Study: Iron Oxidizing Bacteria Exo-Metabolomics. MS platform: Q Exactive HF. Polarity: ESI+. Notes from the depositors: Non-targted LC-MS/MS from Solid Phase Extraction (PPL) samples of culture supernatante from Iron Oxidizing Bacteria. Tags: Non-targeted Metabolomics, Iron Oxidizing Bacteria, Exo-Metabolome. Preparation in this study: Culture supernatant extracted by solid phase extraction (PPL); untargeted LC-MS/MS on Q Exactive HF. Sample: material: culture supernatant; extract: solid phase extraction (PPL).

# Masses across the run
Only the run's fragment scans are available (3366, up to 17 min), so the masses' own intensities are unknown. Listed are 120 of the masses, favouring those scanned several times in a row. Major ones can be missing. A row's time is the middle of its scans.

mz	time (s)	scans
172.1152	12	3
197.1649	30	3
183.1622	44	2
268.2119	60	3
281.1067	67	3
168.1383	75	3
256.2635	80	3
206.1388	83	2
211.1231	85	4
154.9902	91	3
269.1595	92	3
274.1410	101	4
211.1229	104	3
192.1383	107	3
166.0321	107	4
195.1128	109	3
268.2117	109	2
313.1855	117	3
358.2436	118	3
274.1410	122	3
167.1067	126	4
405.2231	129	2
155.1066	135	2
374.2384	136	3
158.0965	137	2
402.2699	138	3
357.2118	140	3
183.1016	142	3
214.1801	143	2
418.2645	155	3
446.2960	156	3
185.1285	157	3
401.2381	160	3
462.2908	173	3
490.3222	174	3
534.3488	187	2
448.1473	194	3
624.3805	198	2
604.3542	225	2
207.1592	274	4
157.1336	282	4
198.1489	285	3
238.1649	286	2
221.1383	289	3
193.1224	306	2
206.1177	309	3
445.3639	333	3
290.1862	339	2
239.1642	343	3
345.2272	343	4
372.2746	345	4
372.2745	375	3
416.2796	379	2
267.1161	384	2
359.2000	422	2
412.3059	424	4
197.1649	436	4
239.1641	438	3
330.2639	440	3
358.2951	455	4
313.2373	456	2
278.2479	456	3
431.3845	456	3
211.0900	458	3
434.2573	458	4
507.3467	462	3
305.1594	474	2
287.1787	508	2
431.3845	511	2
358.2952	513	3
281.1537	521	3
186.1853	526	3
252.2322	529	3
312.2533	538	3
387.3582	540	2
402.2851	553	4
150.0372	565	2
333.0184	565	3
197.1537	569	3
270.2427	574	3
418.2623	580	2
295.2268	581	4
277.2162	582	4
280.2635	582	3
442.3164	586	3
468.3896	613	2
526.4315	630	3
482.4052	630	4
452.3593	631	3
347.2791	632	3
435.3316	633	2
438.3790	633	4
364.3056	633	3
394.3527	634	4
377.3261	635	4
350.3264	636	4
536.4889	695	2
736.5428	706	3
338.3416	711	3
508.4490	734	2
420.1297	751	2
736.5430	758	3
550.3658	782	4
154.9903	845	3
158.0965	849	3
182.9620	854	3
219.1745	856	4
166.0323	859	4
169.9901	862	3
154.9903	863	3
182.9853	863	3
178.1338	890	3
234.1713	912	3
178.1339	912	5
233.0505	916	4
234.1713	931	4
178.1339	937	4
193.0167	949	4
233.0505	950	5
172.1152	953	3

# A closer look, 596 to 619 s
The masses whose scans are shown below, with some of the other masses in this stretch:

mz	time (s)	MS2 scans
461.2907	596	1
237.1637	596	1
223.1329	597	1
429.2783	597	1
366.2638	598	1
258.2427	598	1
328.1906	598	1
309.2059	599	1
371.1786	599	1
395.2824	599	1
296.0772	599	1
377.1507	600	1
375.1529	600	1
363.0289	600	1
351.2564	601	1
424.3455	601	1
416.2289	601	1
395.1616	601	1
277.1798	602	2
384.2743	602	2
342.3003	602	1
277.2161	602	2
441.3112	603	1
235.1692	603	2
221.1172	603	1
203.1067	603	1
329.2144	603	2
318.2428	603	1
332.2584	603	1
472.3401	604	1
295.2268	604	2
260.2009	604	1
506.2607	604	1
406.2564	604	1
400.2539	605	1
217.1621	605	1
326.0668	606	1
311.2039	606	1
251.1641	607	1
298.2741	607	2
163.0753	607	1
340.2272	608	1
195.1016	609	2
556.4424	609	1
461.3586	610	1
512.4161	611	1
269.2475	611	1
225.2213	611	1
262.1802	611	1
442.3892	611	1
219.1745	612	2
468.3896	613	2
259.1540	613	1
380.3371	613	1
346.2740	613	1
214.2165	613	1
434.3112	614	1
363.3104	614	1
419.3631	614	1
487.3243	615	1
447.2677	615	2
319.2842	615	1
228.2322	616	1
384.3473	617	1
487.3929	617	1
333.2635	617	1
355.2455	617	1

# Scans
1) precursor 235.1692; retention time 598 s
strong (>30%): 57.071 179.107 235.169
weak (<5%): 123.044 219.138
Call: Likely 3,5-Ditert-butyl-4-hydroxybenzaldehyde, CC(C)(C)c1cc(C=O)cc(C(C)(C)C)c1O (C15H22O2, [M+H]+).
Chance of each structure for C15H22O2 [M+H]+: 3,5-Ditert-butyl-4-hydroxybenzaldehyde, CC(C)(C)c1cc(C=O)cc(C(C)(C)C)c1O: 0.88; 3,5-Di-tert-butylsalicylaldehyde, CC(C)(C)c1cc(C=O)c(O)c(C(C)(C)C)c1: 0.06; none of these: 0.06
Peak formulas, by exact mass: 235.169 = C15H23O2+ (precursor); 179.107 = C11H15O2+ (C4H8 lost); 123.044 = C7H7O2+; 57.071 = C4H9+

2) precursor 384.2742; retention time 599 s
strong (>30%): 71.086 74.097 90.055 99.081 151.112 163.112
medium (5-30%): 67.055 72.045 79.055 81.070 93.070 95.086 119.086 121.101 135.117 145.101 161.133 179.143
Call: Composition C21H38NO5+; not identified further.
Peak formulas, by exact mass: 179.143 = C12H19O+; 163.112 = C11H15O+; 161.133 = C12H17+; 151.112 = C10H15O+; 145.101 = C11H13+; 135.117 = C10H15+; 121.101 = C9H13+; 119.086 = C9H11+; 99.081 = C6H11O+; 95.086 = C7H11+; 93.070 = C7H9+; 90.055 = C3H8NO2+; 81.070 = C6H9+; 79.055 = C6H7+; 74.097 = C4H12N+; 72.045 = C3H6NO+; 71.086 = C5H11+; 67.055 = C5H7+

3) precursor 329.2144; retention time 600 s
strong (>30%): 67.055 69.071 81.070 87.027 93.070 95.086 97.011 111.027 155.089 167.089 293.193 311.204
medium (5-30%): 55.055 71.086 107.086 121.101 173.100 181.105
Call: Best ion formula, uncertain: C18H33O3S+.
Peak formulas, by exact mass: 311.204 = C18H31O2S+ (H2O lost); 293.193 = C18H29OS+ (2 H2O lost); 181.105 = C11H17S+; 173.100 = C9H17OS+; 167.089 = C10H15S+; 155.089 = C9H15S+; 121.101 = C9H13+; 111.027 = C6H7S+; 107.086 = C8H11+; 97.011 = C5H5S+; 95.086 = C7H11+; 93.070 = C7H9+; 87.027 = C4H7S+; 81.070 = C6H9+; 71.086 = C5H11+; 69.071 = C5H9+; 67.055 = C5H7+; 55.055 = C4H7+

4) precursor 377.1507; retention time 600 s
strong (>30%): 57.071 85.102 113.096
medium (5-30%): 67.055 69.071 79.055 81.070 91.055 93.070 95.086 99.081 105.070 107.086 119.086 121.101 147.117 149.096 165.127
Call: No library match. No confident formula. Small ions: 165.127 C11H17O+, 149.096 C10H13O+, 147.117 C11H15+, 121.101 C9H13+, 119.086 C9H11+, 113.096 C7H13O+, 107.086 C8H11+, 105.070 C8H9+, 99.081 C6H11O+, 95.086 C7H11+, 93.070 C7H9+, 91.055 C7H7+, 85.102 C6H13+, 81.070 C6H9+, 79.055 C6H7+, 69.071 C5H9+, 67.055 C5H7+.

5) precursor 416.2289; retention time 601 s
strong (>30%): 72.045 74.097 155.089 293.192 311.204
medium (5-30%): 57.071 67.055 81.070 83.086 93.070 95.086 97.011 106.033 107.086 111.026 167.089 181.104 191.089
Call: Composition C21H38NO3S2+; not identified further. Another ion of the same compound would help confirm this.
Peak formulas, by exact mass: 191.089 = C12H15S+; 181.104 = C11H17S+; 167.089 = C10H15S+; 155.089 = C9H15S+; 111.026 = C6H7S+; 107.086 = C8H11+; 106.033 = C3H8NOS+; 97.011 = C5H5S+; 95.086 = C7H11+; 93.070 = C7H9+; 83.086 = C6H11+; 81.070 = C6H9+; 74.097 = C4H12N+; 72.045 = C3H6NO+; 67.055 = C5H7+; 57.071 = C4H9+

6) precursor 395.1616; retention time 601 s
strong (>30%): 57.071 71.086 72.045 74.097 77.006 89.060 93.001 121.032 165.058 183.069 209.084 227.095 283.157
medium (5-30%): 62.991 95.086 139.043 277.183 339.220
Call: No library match. No confident formula. Small ions: 95.086 C7H11+, 89.060 C4H9O2+, 74.097 C4H12N+, 72.045 C3H6NO+, 71.086 C5H11+. Commonly read as 89.060 (polyethylene glycol unit), though other structures fit.

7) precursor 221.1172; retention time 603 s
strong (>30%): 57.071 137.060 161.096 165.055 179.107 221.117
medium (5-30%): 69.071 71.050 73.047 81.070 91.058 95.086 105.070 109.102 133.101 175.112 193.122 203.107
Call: Composition C13H17O3+; not identified further.
Peak formulas, by exact mass: 221.117 = C13H17O3+ (precursor); 203.107 = C13H15O2+ (H2O lost); 193.122 = C12H17O2+ (CO lost); 179.107 = C11H15O2+ (C2H2O lost); 175.112 = C12H15O+ (CH2O2 lost); 165.055 = C9H9O3+ (C4H8 lost); 161.096 = C11H13O+ (C2H4O2 lost); 137.060 = C8H9O2+ (C5H8O lost); 133.101 = C10H13+ (C3H4O3 lost); 109.102 = C8H13+; 105.070 = C8H9+; 95.086 = C7H11+; 81.070 = C6H9+; 71.050 = C4H7O+; 69.071 = C5H9+; 57.071 = C4H9+

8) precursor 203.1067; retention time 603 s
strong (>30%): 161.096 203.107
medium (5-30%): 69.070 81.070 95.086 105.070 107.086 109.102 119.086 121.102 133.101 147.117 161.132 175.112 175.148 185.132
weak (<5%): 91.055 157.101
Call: Composition C13H15O2+; not identified further.
Peak formulas, by exact mass: 203.107 = C13H15O2+ (precursor); 175.112 = C12H15O+ (CO lost); 161.096 = C11H13O+ (C2H2O lost); 157.101 = C12H13+ (CH2O2 lost); 147.117 = C11H15+ (C2O2 lost); 133.101 = C10H13+ (C3H2O2 lost); 121.102 = C9H13+ (C4H2O2 lost); 119.086 = C9H11+ (C4H4O2 lost); 107.086 = C8H11+ (C5H4O2 lost); 105.070 = C8H9+ (C5H6O2 lost); 95.086 = C7H11+; 91.055 = C7H7+; 81.070 = C6H9+; 69.070 = C5H9+

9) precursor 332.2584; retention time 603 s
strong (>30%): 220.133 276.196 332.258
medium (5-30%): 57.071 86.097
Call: Ion C21H34NO2+, likely [M+H]+ of C21H33NO2; structure open.
Chance of each structure for C21H33NO2 [M+H]+: CC(C)(C)c1cc(CC(=O)N2CCCCC2)cc(C(C)(C)C)c1O (in silico): 0.10; CCC1COC(CCc2cc(C(C)(C)C)c(O)c(C(C)(C)C)c2)=N1: 0.04; CC(C)(C)c1cc(CC(=O)NC2CCCC2)cc(C(C)(C)C)c1O (in silico): 0.03; none of these: 0.83
Peak formulas, by exact mass: 332.258 = C21H34NO2+ (precursor); 276.196 = C17H26NO2+ (C4H8 lost); 220.133 = C13H18NO2+; 86.097 = C5H12N+; 57.071 = C4H9+

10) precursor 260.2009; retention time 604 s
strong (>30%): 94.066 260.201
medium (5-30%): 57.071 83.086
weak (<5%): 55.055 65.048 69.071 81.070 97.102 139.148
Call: Composition C17H26NO+; not identified further.
Peak formulas, by exact mass: 260.201 = C17H26NO+ (precursor); 139.148 = C10H19+; 97.102 = C7H13+; 94.066 = C6H8N+; 83.086 = C6H11+; 81.070 = C6H9+; 69.071 = C5H9+; 57.071 = C4H9+

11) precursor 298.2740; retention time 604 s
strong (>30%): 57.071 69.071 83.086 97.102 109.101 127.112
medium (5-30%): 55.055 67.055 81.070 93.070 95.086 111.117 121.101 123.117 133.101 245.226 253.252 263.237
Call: Composition C18H36NO2+; not identified further.
Peak formulas, by exact mass: 263.237 = C18H31O+ (H2O + NH3 lost); 253.252 = C17H33O+ (CH3NO lost); 245.226 = C18H29+ (2 H2O + NH3 lost); 133.101 = C10H13+; 127.112 = C8H15O+; 123.117 = C9H15+; 121.101 = C9H13+; 111.117 = C8H15+; 109.101 = C8H13+; 97.102 = C7H13+; 95.086 = C7H11+; 93.070 = C7H9+; 83.086 = C6H11+; 81.070 = C6H9+; 69.071 = C5H9+; 67.055 = C5H7+; 57.071 = C4H9+; 55.055 = C4H7+

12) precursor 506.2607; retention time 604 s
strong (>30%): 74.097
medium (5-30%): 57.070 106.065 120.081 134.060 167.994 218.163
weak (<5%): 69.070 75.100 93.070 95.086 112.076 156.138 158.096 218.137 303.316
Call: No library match. No confident formula. Small ions: 134.060 C8H8NO+, 120.081 C8H10N+, 106.065 C7H8N+, 74.097 C4H12N+, 57.070 C4H9+.

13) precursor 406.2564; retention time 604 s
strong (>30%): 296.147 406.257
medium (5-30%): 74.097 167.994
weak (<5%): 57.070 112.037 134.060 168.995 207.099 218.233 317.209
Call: Composition C21H37NNaO5+; not identified further. Another ion of the same compound would help confirm this.

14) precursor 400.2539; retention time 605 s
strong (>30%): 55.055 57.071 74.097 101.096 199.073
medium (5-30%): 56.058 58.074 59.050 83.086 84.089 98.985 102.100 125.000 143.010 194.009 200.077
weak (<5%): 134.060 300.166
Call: Best ion formula, uncertain: C17H38NO9+. Another ion of the same compound would help confirm this.
Peak formulas, by exact mass: 300.166 = C11H26NO8+; 200.077 = C5H14NO7+; 101.096 = C6H13O+; 83.086 = C6H11+; 74.097 = C4H12N+; 59.050 = C3H7O+; 57.071 = C4H9+; 55.055 = C4H7+

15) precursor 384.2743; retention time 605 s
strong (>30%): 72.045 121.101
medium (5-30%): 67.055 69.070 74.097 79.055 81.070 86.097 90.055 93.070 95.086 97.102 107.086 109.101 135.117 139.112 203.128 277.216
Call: Ion C21H38NO5+, likely [M+H]+ of C21H37NO5; structure open.
Peak formulas, by exact mass: 277.216 = C18H29O2+; 203.128 = C10H19O4+; 139.112 = C9H15O+; 135.117 = C10H15+; 121.101 = C9H13+; 109.101 = C8H13+; 107.086 = C8H11+; 97.102 = C7H13+; 95.086 = C7H11+; 93.070 = C7H9+; 90.055 = C3H8NO2+; 86.097 = C5H12N+; 81.070 = C6H9+; 79.055 = C6H7+; 74.097 = C4H12N+; 72.045 = C3H6NO+; 69.070 = C5H9+; 67.055 = C5H7+

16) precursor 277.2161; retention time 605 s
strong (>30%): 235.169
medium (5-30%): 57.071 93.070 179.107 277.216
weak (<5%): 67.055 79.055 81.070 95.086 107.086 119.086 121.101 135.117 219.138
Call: Composition C18H29O2+; not identified further.
Peak formulas, by exact mass: 277.216 = C18H29O2+ (precursor); 235.169 = C15H23O2+ (C3H6 lost); 179.107 = C11H15O2+ (C7H14 lost); 93.070 = C7H9+; 57.071 = C4H9+

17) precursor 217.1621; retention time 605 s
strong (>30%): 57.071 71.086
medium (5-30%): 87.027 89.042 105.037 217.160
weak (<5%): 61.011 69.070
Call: Ion C12H25OS+, likely [M+H]+ of C12H24OS; structure open.
Peak formulas, by exact mass: 217.160 = C12H25OS+ (precursor); 105.037 = C4H9OS+; 89.042 = C4H9S+; 87.027 = C4H7S+; 71.086 = C5H11+; 61.011 = C2H5S+; 57.071 = C4H9+

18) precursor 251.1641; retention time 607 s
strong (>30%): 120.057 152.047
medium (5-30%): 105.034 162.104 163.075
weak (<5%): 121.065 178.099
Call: Composition C15H23O3+; not identified further.
Peak formulas, by exact mass: 163.075 = C10H11O2+ (C5H12O lost); 152.047 = C8H8O3+•; 120.057 = C8H8O+•; 105.034 = C7H5O+

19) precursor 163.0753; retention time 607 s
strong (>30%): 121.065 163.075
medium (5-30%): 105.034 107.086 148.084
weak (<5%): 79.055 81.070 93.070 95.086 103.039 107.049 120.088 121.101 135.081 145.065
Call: Composition C10H11O2+; not identified further. A better scan would help confirm this.
Peak formulas, by exact mass: 163.075 = C10H11O2+ (precursor); 121.065 = C8H9O+ (C2H2O lost); 107.086 = C8H11+ (C2O2 lost); 107.049 = C7H7O+ (C3H4O lost); 105.034 = C7H5O+ (C3H6O lost); 93.070 = C7H9+ (C3H2O2 lost)

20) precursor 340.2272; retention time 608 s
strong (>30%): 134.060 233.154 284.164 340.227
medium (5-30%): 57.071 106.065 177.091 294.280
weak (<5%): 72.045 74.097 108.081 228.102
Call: Ion C22H30NO2+, likely [M+H]+ of C22H29NO2; structure open.
Chance of each structure for C22H29NO2 [M+H]+: CN(C(=O)c1cc(C(C)(C)C)c(O)c(C(C)(C)C)c1)c1ccccc1 (in silico): 0.12; 3,5-ditert-butyl-4-hydroxy-N-(4-methylphenyl)benzamide, Cc1ccc(NC(=O)c2cc(C(C)(C)C)c(O)c(C(C)(C)C)c2)cc1: 0.05; none of these: 0.83
Peak formulas, by exact mass: 340.227 = C22H30NO2+ (precursor); 284.164 = C18H22NO2+ (C4H8 lost); 233.154 = C15H21O2+; 177.091 = C11H13O2+; 134.060 = C8H8NO+; 108.081 = C7H10N+; 106.065 = C7H8N+; 57.071 = C4H9+

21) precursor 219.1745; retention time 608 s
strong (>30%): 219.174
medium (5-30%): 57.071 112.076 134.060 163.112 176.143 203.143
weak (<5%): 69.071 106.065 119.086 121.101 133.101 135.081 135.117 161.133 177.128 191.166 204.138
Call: Composition C15H23O+; not identified further.
Peak formulas, by exact mass: 219.174 = C15H23O+ (precursor); 203.143 = C14H19O+ (CH4 lost); 177.128 = C12H17O+ (C3H6 lost); 163.112 = C11H15O+ (C4H8 lost); 161.133 = C12H17+ (C3H6O lost); 135.117 = C10H15+ (C5H8O lost); 135.081 = C9H11O+ (C6H12 lost); 133.101 = C10H13+ (C5H10O lost); 121.101 = C9H13+ (C6H10O lost); 119.086 = C9H11+; 69.071 = C5H9+; 57.071 = C4H9+

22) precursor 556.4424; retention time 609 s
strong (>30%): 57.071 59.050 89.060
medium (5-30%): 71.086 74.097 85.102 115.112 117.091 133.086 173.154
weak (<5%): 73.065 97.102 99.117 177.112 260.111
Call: Ion C28H62NO9+, likely [M+NH4]+ of C28H58O9; structure open.
Chance of each structure for C28H58O9 [M+NH4]+: CCCCOCC(C)OCC(C)OCC(C)OCC(C)OCC(C)OCC(C)OCC(C)OCC(C)O: 0.49; CCCCOC(C)COC(C)COC(C)COC(C)COC(C)COC(C)COC(C)COC(C)CO: 0.08; none of these: 0.43
Peak formulas, by exact mass: 173.154 = C10H21O2+; 133.086 = C6H13O3+; 117.091 = C6H13O2+; 115.112 = C7H15O+; 89.060 = C4H9O2+; 85.102 = C6H13+; 71.086 = C5H11+; 59.050 = C3H7O+; 57.071 = C4H9+

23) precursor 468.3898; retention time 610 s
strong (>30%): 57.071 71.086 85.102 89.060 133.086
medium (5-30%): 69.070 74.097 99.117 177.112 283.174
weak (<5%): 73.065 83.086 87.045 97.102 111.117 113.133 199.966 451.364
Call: Composition C24H54NO7+; not identified further.
Peak formulas, by exact mass: 111.117 = C8H15+; 99.117 = C7H15+; 97.102 = C7H13+; 85.102 = C6H13+; 71.086 = C5H11+; 69.070 = C5H9+; 57.071 = C4H9+

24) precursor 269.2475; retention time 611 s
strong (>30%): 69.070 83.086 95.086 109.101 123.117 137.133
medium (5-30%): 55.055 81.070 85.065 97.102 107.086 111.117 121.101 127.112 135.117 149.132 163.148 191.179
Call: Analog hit: FA 16:1 | [M+H]+ | delta +14.0157 | +CH2. So [M+H]+ of C17H32O2. Likely change: one more CH2 (methylated form or homolog). The formula is firmer than the structure.
Peak formulas, by exact mass: 191.179 = C14H23+; 137.133 = C10H17+; 135.117 = C10H15+; 127.112 = C8H15O+; 123.117 = C9H15+; 121.101 = C9H13+; 111.117 = C8H15+; 109.101 = C8H13+; 107.086 = C8H11+; 97.102 = C7H13+; 95.086 = C7H11+; 85.065 = C5H9O+; 83.086 = C6H11+; 81.070 = C6H9+; 69.070 = C5H9+; 55.055 = C4H7+

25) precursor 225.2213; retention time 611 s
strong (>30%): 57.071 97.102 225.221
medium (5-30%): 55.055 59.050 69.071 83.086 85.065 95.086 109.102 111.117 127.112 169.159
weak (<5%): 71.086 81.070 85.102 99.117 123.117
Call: Composition C15H29O+; not identified further.
Peak formulas, by exact mass: 225.221 = C15H29O+ (precursor); 169.159 = C11H21O+ (C4H8 lost); 127.112 = C8H15O+ (C7H14 lost); 111.117 = C8H15+; 109.102 = C8H13+; 97.102 = C7H13+; 95.086 = C7H11+; 85.102 = C6H13+; 85.065 = C5H9O+; 83.086 = C6H11+; 71.086 = C5H11+; 69.071 = C5H9+; 59.050 = C3H7O+; 57.071 = C4H9+; 55.055 = C4H7+

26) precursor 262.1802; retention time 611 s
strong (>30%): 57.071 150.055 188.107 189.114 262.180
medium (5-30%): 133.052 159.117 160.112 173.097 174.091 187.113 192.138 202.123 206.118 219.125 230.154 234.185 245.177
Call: Ion C16H24NO2+, likely [M+H]+ of C16H23NO2; structure open.
Peak formulas, by exact mass: 262.180 = C16H24NO2+ (precursor); 245.177 = C16H23NO+•; 234.185 = C15H24NO+ (CO lost); 219.125 = C13H17NO2+•; 206.118 = C12H16NO2+ (C4H8 lost); 202.123 = C13H16NO+ (C3H8O lost); 192.138 = C12H18NO+ (C4H6O lost); 189.114 = C12H15NO+•; 188.107 = C12H14NO+ (C4H10O lost); 187.113 = C13H15O+ (C3H9NO lost); 174.091 = C11H12NO+ (C5H12O lost); 173.097 = C12H13O+ (C4H11NO lost); 160.112 = C11H14N+; 159.117 = C12H15+; 150.055 = C8H8NO2+; 133.052 = C8H7NO+•; 57.071 = C4H9+

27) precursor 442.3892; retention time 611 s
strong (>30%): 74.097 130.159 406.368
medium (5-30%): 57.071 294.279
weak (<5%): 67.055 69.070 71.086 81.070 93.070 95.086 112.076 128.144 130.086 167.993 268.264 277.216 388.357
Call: Ion C26H52NO4+, likely [M+H]+ of C26H51NO4; structure open.
Peak formulas, by exact mass: 406.368 = C26H48NO2+ (2 H2O lost); 130.159 = C8H20N+; 95.086 = C7H11+; 74.097 = C4H12N+; 57.071 = C4H9+

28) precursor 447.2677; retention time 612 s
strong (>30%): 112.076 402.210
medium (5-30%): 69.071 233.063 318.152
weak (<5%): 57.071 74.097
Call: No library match. No confident formula. Mass differences fit C2H7N to 402.210. Small ions: 112.076 C6H10NO+, 69.071 C5H9+.

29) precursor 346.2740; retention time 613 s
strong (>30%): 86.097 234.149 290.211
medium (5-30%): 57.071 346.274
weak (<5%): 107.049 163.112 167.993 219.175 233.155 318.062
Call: Ion C22H36NO2+, likely [M+H]+ of C22H35NO2; structure open.
Chance of each structure for C22H35NO2 [M+H]+: CC(C)(C)c1cc(CCC(=O)N2CCCCC2)cc(C(C)(C)C)c1O: 0.49; none of these: 0.51
Peak formulas, by exact mass: 346.274 = C22H36NO2+ (precursor); 234.149 = C14H20NO2+; 163.112 = C11H15O+; 86.097 = C5H12N+; 57.071 = C4H9+

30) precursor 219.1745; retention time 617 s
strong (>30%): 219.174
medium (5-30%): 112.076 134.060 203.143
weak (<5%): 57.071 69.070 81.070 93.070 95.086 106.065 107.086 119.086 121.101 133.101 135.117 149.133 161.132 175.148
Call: Best ion formula, uncertain: C15H23O+.
Peak formulas, by exact mass: 219.174 = C15H23O+ (precursor); 203.143 = C14H19O+ (CH4 lost); 175.148 = C13H19+ (C2H4O lost); 161.132 = C12H17+ (C3H6O lost); 149.133 = C11H17+ (C4H6O lost); 135.117 = C10H15+ (C5H8O lost); 133.101 = C10H13+ (C5H10O lost); 121.101 = C9H13+ (C6H10O lost); 119.086 = C9H11+; 107.086 = C8H11+; 95.086 = C7H11+; 93.070 = C7H9+; 81.070 = C6H9+; 69.070 = C5H9+; 57.071 = C4H9+

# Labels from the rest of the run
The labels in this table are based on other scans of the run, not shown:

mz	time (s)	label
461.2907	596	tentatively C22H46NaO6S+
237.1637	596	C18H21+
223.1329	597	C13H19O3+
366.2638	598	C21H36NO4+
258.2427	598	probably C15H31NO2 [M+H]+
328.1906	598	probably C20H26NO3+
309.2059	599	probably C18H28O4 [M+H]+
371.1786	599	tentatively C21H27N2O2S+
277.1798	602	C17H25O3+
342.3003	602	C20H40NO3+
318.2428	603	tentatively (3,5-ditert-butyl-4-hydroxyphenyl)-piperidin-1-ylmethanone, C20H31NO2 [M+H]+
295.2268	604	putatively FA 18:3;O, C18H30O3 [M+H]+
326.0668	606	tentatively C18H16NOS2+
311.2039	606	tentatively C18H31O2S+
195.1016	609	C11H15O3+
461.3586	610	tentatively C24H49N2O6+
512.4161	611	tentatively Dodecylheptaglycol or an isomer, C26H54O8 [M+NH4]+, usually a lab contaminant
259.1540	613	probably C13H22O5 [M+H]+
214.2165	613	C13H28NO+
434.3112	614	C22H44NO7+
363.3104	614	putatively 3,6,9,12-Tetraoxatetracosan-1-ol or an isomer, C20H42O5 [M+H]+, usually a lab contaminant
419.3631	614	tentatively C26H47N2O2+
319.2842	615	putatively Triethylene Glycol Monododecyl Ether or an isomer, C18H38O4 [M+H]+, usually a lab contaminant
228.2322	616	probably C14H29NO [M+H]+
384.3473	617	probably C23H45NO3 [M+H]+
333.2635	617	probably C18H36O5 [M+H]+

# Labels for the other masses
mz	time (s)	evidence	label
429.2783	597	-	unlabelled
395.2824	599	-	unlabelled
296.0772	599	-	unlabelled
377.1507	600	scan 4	unlabelled
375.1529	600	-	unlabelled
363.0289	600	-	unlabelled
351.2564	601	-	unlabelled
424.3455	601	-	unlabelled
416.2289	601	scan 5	probably C21H38NO3S2+
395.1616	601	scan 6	unlabelled
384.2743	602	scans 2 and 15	probably C21H37NO5 [M+H]+
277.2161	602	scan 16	C18H29O2+
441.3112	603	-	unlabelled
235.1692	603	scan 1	likely 3,5-Ditert-butyl-4-hydroxybenzaldehyde, C15H22O2 [M+H]+, usually a lab contaminant
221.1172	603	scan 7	C13H17O3+
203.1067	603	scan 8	C13H15O2+
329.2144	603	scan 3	tentatively C18H33O3S+
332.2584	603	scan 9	probably C21H33NO2 [M+H]+
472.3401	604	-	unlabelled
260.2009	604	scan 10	C17H26NO+
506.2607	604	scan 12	unlabelled
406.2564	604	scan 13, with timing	probably [M+Na]+ of the molecule that gives 384.2743 (C21H37NO5)
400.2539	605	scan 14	tentatively C17H38NO9+
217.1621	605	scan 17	probably C12H24OS [M+H]+
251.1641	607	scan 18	C15H23O3+
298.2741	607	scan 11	C18H36NO2+
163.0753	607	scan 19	probably C10H11O2+
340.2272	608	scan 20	probably C22H29NO2 [M+H]+
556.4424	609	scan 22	probably C28H58O9 [M+NH4]+
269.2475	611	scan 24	probably C17H32O2 [M+H]+
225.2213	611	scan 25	C15H29O+
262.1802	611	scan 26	probably C16H23NO2 [M+H]+
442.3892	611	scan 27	probably C26H51NO4 [M+H]+
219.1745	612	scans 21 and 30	C15H23O+
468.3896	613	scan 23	C24H54NO7+
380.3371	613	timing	probably [M+NH4]+ of the molecule that gives 363.3104 (putatively 3,6,9,12-Tetraoxatetracosan-1-ol or an isomer), usually a lab contaminant
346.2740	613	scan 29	probably C22H35NO2 [M+H]+
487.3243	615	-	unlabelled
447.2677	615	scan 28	unlabelled
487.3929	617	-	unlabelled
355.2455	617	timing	probably [M+Na]+ of the molecule that gives 333.2635 (C18H36O5)

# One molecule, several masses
- At 602 s, 2 masses probably come from one molecule, C21H37NO5: 384.2743 [M+H]+ and 406.2564 [M+Na]+.
- At 614 s, 2 masses probably come from one molecule, putatively 3,6,9,12-Tetraoxatetracosan-1-ol or an isomer (C20H42O5), usually a lab contaminant: 363.3104 [M+H]+ and 380.3371 [M+NH4]+.
- At 617 s, 2 masses probably come from one molecule, C18H36O5: 333.2635 [M+H]+ and 355.2455 [M+Na]+.